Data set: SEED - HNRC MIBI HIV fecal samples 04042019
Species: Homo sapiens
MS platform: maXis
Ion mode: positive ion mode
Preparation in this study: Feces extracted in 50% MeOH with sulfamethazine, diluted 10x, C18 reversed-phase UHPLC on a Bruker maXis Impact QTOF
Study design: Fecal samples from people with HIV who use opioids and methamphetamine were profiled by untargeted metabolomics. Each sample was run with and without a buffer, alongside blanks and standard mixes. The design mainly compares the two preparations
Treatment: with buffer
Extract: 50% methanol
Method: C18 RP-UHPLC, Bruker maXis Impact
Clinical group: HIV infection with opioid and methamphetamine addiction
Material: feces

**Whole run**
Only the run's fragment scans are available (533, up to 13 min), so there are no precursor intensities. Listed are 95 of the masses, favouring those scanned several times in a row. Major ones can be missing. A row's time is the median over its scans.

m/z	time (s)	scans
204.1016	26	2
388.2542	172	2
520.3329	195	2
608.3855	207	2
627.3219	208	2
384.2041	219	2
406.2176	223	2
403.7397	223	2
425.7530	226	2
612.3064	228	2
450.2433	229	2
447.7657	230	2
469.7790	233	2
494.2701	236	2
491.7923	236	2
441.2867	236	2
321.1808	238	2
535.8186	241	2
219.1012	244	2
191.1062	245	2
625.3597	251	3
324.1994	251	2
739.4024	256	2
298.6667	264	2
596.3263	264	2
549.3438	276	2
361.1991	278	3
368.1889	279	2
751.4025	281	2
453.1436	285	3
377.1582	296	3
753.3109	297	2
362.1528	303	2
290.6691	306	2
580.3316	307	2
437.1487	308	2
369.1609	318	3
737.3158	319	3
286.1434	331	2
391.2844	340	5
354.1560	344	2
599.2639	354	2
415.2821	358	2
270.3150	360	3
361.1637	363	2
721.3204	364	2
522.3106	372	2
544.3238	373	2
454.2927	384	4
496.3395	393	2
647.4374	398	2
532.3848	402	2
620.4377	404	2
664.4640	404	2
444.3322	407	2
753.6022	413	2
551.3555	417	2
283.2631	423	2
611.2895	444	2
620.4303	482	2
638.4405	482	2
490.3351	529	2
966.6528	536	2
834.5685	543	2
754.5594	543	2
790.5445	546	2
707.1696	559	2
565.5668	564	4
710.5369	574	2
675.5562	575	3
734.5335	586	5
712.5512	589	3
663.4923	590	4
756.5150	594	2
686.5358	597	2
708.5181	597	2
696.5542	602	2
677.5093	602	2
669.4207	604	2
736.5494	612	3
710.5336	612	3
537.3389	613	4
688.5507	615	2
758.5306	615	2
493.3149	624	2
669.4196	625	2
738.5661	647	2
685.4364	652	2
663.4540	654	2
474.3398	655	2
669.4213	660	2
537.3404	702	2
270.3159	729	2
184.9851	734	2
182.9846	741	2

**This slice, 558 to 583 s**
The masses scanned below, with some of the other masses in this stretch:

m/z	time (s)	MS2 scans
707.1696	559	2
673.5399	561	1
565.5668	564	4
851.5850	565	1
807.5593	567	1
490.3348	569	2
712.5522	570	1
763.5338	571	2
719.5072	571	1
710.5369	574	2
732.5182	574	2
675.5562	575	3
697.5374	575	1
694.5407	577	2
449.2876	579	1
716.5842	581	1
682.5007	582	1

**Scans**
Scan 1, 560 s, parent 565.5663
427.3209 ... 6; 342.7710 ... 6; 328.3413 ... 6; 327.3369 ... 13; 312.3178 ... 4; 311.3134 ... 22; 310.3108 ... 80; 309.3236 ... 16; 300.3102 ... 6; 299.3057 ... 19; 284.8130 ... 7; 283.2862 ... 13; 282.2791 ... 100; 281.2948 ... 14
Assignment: Fragments: 299.3057 C18H39N2O+, 282.2791 C18H36NO+. [M+H]+ of C36H72N2O2; probably N-[2-(hexadecanoylamino)ethyl]octadecanamide, CCCCCCCCCCCCCCCCCC(=O)NCCNC(=O)CCCCCCCCCCCCCCC or a near isomer. Class: Fatty Acyls.

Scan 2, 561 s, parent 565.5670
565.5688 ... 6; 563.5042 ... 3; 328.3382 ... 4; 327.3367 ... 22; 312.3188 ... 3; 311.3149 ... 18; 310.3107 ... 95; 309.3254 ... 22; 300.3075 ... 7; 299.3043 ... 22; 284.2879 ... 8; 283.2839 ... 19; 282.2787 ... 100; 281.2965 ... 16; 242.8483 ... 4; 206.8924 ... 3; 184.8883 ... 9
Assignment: Fragments: 327.3367 C20H43N2O+, 310.3107 C20H40NO+, 309.3254 C20H41N2+, 299.3043 C18H39N2O+, 282.2787 C18H36NO+. [M+H]+ of C36H72N2O2; probably N-[2-(hexadecanoylamino)ethyl]octadecanamide, CCCCCCCCCCCCCCCCCC(=O)NCCNC(=O)CCCCCCCCCCCCCCC or a near isomer. Class: Fatty Acyls.

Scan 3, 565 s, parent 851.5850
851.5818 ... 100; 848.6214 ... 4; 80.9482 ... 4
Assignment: The ion is C46H84NaO12+. This ion alone may not settle the call.

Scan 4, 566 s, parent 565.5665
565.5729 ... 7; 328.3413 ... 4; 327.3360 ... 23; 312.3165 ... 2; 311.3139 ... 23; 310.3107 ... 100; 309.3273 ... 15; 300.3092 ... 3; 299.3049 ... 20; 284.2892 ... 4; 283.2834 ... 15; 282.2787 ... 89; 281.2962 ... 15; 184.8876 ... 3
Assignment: [M+H]+ of C36H72N2O2; probably N-[2-(hexadecanoylamino)ethyl]octadecanamide, CCCCCCCCCCCCCCCCCC(=O)NCCNC(=O)CCCCCCCCCCCCCCC or a near isomer. Class: Fatty Acyls.

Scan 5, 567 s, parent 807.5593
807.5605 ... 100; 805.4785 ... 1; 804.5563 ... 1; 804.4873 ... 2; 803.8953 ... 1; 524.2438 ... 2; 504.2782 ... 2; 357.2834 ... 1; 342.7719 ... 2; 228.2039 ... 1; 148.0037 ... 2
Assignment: The ion is C44H80NaO11+. This ion alone may not settle the call.

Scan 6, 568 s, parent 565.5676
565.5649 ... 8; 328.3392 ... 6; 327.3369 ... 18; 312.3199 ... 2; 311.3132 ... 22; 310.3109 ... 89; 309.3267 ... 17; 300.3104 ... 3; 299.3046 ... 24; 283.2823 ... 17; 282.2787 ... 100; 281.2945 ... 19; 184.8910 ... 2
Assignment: [M+H]+ of C36H72N2O2; probably N-[2-(hexadecanoylamino)ethyl]octadecanamide, CCCCCCCCCCCCCCCCCC(=O)NCCNC(=O)CCCCCCCCCCCCCCC or a near isomer. Class: Fatty Acyls.

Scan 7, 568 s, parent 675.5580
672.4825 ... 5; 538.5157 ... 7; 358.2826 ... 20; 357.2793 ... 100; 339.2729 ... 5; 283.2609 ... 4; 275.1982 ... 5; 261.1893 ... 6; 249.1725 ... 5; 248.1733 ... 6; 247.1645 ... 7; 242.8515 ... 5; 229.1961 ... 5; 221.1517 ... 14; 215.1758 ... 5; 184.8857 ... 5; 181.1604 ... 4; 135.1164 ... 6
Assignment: Tentative composition C42H75O6+. A better scan would help confirm this.

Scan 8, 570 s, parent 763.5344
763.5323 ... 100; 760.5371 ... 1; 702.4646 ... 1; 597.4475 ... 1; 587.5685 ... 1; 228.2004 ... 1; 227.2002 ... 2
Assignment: [M+Na]+ of C42H76O10; a weak lead is CCCCCCCCCCCC(=O)OCCOCCOCCOCCOCCOCCOCCOCCOc1ccc(CCCCCCCC)cc1 or something close to it. Class: Benzene and substituted derivatives. This ion alone may not settle the call.

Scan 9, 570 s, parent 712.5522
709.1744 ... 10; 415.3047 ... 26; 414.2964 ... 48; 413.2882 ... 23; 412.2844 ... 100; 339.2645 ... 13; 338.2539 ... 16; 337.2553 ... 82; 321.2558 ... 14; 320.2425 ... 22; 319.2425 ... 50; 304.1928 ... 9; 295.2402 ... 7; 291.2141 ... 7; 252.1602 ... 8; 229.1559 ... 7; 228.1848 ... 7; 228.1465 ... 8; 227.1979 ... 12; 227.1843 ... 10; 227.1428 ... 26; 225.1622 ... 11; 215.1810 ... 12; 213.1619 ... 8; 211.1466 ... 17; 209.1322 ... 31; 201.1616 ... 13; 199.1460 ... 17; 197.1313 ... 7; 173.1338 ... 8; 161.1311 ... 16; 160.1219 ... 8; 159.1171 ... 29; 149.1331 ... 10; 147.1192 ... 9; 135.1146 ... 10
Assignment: C44H74NO6+; most likely C44H73NO6 as [M+H]+. No structure assigned. A better scan would help confirm this.
Candidates for C44H73NO6 [M+H]+, with the chance of each: CCCCCC=CCC=CCCCCCCCC(=O)OC1CCC2(C)C(CCC3C2CC(O)C2(C)C(C(C)CCC(=O)NCC(=O)O)CCC32)C1: 0.34; CCCCCC=CCC=CCCCCCCCC(=O)OC1CCC2(C)C(C1)CC(O)C1C2CCC2(C)C(C(C)CCC(=O)NCC(=O)O)CCC12 (in silico): 0.04; other: 0.62

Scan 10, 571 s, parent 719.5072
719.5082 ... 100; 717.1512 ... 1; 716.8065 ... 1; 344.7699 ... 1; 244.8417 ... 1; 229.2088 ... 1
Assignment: The ion is C40H72NaO9+. This ion alone may not settle the call.

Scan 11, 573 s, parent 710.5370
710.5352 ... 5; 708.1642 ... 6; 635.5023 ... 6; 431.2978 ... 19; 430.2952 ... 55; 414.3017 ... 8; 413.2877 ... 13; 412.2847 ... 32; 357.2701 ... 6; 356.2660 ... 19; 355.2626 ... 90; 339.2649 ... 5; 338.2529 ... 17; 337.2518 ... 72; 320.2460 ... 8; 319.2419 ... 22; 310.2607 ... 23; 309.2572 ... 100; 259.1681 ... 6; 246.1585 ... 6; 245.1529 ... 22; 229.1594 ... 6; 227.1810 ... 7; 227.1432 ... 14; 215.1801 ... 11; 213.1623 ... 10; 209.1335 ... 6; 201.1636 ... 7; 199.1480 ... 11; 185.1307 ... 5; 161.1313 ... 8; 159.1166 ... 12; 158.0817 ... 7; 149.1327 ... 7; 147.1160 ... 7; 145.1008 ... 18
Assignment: C44H72NO6+; most likely C44H71NO6 as [M+H]+. No structure assigned. Class: Steroids and steroid derivatives.
Candidates for C44H71NO6 [M+H]+, with the chance of each: CCCCCC=CCC=CCCCCCCCC(=O)OC1CCC2(C)C(CCC3C2CC(=O)C2(C)C(C(C)CCC(=O)NCC(=O)O)CCC32)C1 (in silico): 0.21; other: 0.79

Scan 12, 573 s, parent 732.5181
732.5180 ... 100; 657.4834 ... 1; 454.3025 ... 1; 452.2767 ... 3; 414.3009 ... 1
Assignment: Elutes with scan 11, and the two masses fit one molecule, C44H71NO6, as [M+H]+ there and [M+Na]+ here. That would make the ion C44H71NNaO6+.

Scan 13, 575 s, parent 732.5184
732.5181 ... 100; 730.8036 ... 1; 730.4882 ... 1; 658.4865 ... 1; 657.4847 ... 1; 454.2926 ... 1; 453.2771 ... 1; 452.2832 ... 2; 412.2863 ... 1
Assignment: Comes out with scan 11, and the two masses fit one molecule, C44H71NO6, as [M+H]+ there and [M+Na]+ here. So this ion is probably C44H71NNaO6+.

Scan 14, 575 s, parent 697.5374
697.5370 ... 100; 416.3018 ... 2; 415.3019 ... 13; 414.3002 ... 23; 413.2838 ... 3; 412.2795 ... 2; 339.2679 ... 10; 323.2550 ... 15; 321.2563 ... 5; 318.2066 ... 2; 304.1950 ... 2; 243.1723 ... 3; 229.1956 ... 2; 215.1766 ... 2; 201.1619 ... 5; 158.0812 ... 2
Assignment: C42H74NaO6+; most likely C42H74O6 as [M+Na]+. No structure assigned. Class: Steroids and steroid derivatives. A better scan would help confirm this.
Candidates for C42H74O6 [M+Na]+, with the chance of each: CCCCCCC(O)CCCCCCCCCCC(=O)OC1CCC2(C)C(CCC3C2CC(O)C2(C)C(C(C)CCC(=O)O)CCC32)C1 (in silico): 0.10; CCCCCCC(O)CCCCCCCCCCC(=O)OC1CCC2(C)C(C1)CC(O)C1C2CCC2(C)C(C(C)CCC(=O)O)CCC12 (in silico): 0.03; other: 0.87

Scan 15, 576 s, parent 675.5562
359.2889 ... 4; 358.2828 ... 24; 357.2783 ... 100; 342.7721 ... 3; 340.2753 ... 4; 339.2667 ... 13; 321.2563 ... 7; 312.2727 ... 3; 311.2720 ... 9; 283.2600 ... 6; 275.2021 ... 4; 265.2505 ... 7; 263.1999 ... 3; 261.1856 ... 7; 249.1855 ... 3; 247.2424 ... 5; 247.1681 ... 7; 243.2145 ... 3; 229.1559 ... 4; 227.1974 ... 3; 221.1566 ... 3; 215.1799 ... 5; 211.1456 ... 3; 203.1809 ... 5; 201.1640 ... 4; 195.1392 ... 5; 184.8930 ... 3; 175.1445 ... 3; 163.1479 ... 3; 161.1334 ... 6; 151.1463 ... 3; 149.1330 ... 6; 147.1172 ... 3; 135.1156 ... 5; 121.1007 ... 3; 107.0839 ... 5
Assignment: Comes out with scan 14, and the two masses fit one molecule, C42H74O6, as [M+Na]+ there and [M+H]+ here. So this ion is probably C42H75O6+.

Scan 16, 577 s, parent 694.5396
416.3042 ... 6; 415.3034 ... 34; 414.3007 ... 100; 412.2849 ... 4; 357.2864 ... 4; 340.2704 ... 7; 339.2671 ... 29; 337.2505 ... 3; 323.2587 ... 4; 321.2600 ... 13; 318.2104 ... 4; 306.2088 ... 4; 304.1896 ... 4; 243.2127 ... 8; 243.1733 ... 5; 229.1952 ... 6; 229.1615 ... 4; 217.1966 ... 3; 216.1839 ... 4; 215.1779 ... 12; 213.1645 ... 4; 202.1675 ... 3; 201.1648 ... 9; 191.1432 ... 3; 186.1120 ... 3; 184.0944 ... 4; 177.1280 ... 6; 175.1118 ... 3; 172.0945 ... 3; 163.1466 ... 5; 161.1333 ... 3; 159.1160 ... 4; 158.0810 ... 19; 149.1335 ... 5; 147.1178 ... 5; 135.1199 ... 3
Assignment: Tentative composition C44H72NO5+. This ion alone may not settle the call.

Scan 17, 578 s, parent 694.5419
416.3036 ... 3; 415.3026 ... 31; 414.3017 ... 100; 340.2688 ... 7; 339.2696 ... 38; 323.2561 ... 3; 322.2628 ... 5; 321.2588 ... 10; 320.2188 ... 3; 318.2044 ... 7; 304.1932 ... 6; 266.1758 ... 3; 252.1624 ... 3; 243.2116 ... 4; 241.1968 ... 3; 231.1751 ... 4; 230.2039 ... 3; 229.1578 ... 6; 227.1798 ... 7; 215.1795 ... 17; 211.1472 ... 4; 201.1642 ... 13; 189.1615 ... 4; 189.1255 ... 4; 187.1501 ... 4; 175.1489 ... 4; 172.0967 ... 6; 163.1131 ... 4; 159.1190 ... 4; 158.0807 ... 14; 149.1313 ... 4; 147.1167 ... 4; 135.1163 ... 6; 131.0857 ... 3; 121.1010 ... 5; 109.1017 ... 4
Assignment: Fragments with one fitting formula: 172.0967 C8H14NO3+, 158.0807 C7H12NO3+, 135.1163 C10H15+. No confident formula. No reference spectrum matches.

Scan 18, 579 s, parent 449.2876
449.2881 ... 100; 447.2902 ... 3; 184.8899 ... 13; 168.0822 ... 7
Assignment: The ion is C24H42NaO6+. This ion alone may not settle the call.

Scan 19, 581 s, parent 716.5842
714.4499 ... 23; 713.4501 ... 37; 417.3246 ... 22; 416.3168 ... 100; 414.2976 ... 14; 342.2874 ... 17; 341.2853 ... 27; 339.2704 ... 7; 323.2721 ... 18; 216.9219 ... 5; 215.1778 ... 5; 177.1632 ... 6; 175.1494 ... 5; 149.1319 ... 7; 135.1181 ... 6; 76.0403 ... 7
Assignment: Tentative composition C44H78NO6+.

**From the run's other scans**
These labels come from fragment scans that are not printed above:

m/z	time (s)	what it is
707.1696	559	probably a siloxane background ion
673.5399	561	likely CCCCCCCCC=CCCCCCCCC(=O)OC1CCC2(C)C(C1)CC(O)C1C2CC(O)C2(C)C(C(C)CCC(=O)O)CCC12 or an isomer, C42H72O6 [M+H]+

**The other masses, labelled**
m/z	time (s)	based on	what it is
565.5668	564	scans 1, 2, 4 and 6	likely N-[2-(hexadecanoylamino)ethyl]octadecanamide or an isomer, C36H72N2O2 [M+H]+, usually a lab contaminant
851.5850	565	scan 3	probably C46H84NaO12+
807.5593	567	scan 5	probably C44H80NaO11+
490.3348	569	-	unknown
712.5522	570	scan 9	probably C44H73NO6 [M+H]+
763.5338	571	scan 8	tentatively CCCCCCCCCCCC(=O)OCCOCCOCCOCCOCCOCCOCCOCCOc1ccc(CCCCCCCC)cc1 or an isomer, C42H76O10 [M+Na]+, usually a lab contaminant
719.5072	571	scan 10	probably C40H72NaO9+
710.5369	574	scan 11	probably C44H71NO6 [M+H]+
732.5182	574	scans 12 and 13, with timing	probably [M+Na]+ of the molecule that gives 710.5369 (C44H71NO6)
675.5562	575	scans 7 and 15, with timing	probably [M+H]+ of the molecule that gives 697.5374 (C42H74O6)
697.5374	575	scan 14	probably C42H74O6 [M+Na]+
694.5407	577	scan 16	tentatively C44H72NO5+
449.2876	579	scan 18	probably C24H42NaO6+
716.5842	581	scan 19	tentatively C44H78NO6+
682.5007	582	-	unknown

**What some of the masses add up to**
- At 574 s, 2 masses probably come from one molecule, C44H71NO6: 710.5369 [M+H]+ and 732.5182 [M+Na]+.
- At 575 s, 2 masses probably come from one molecule, C42H74O6: 697.5374 [M+Na]+ and 675.5562 [M+H]+.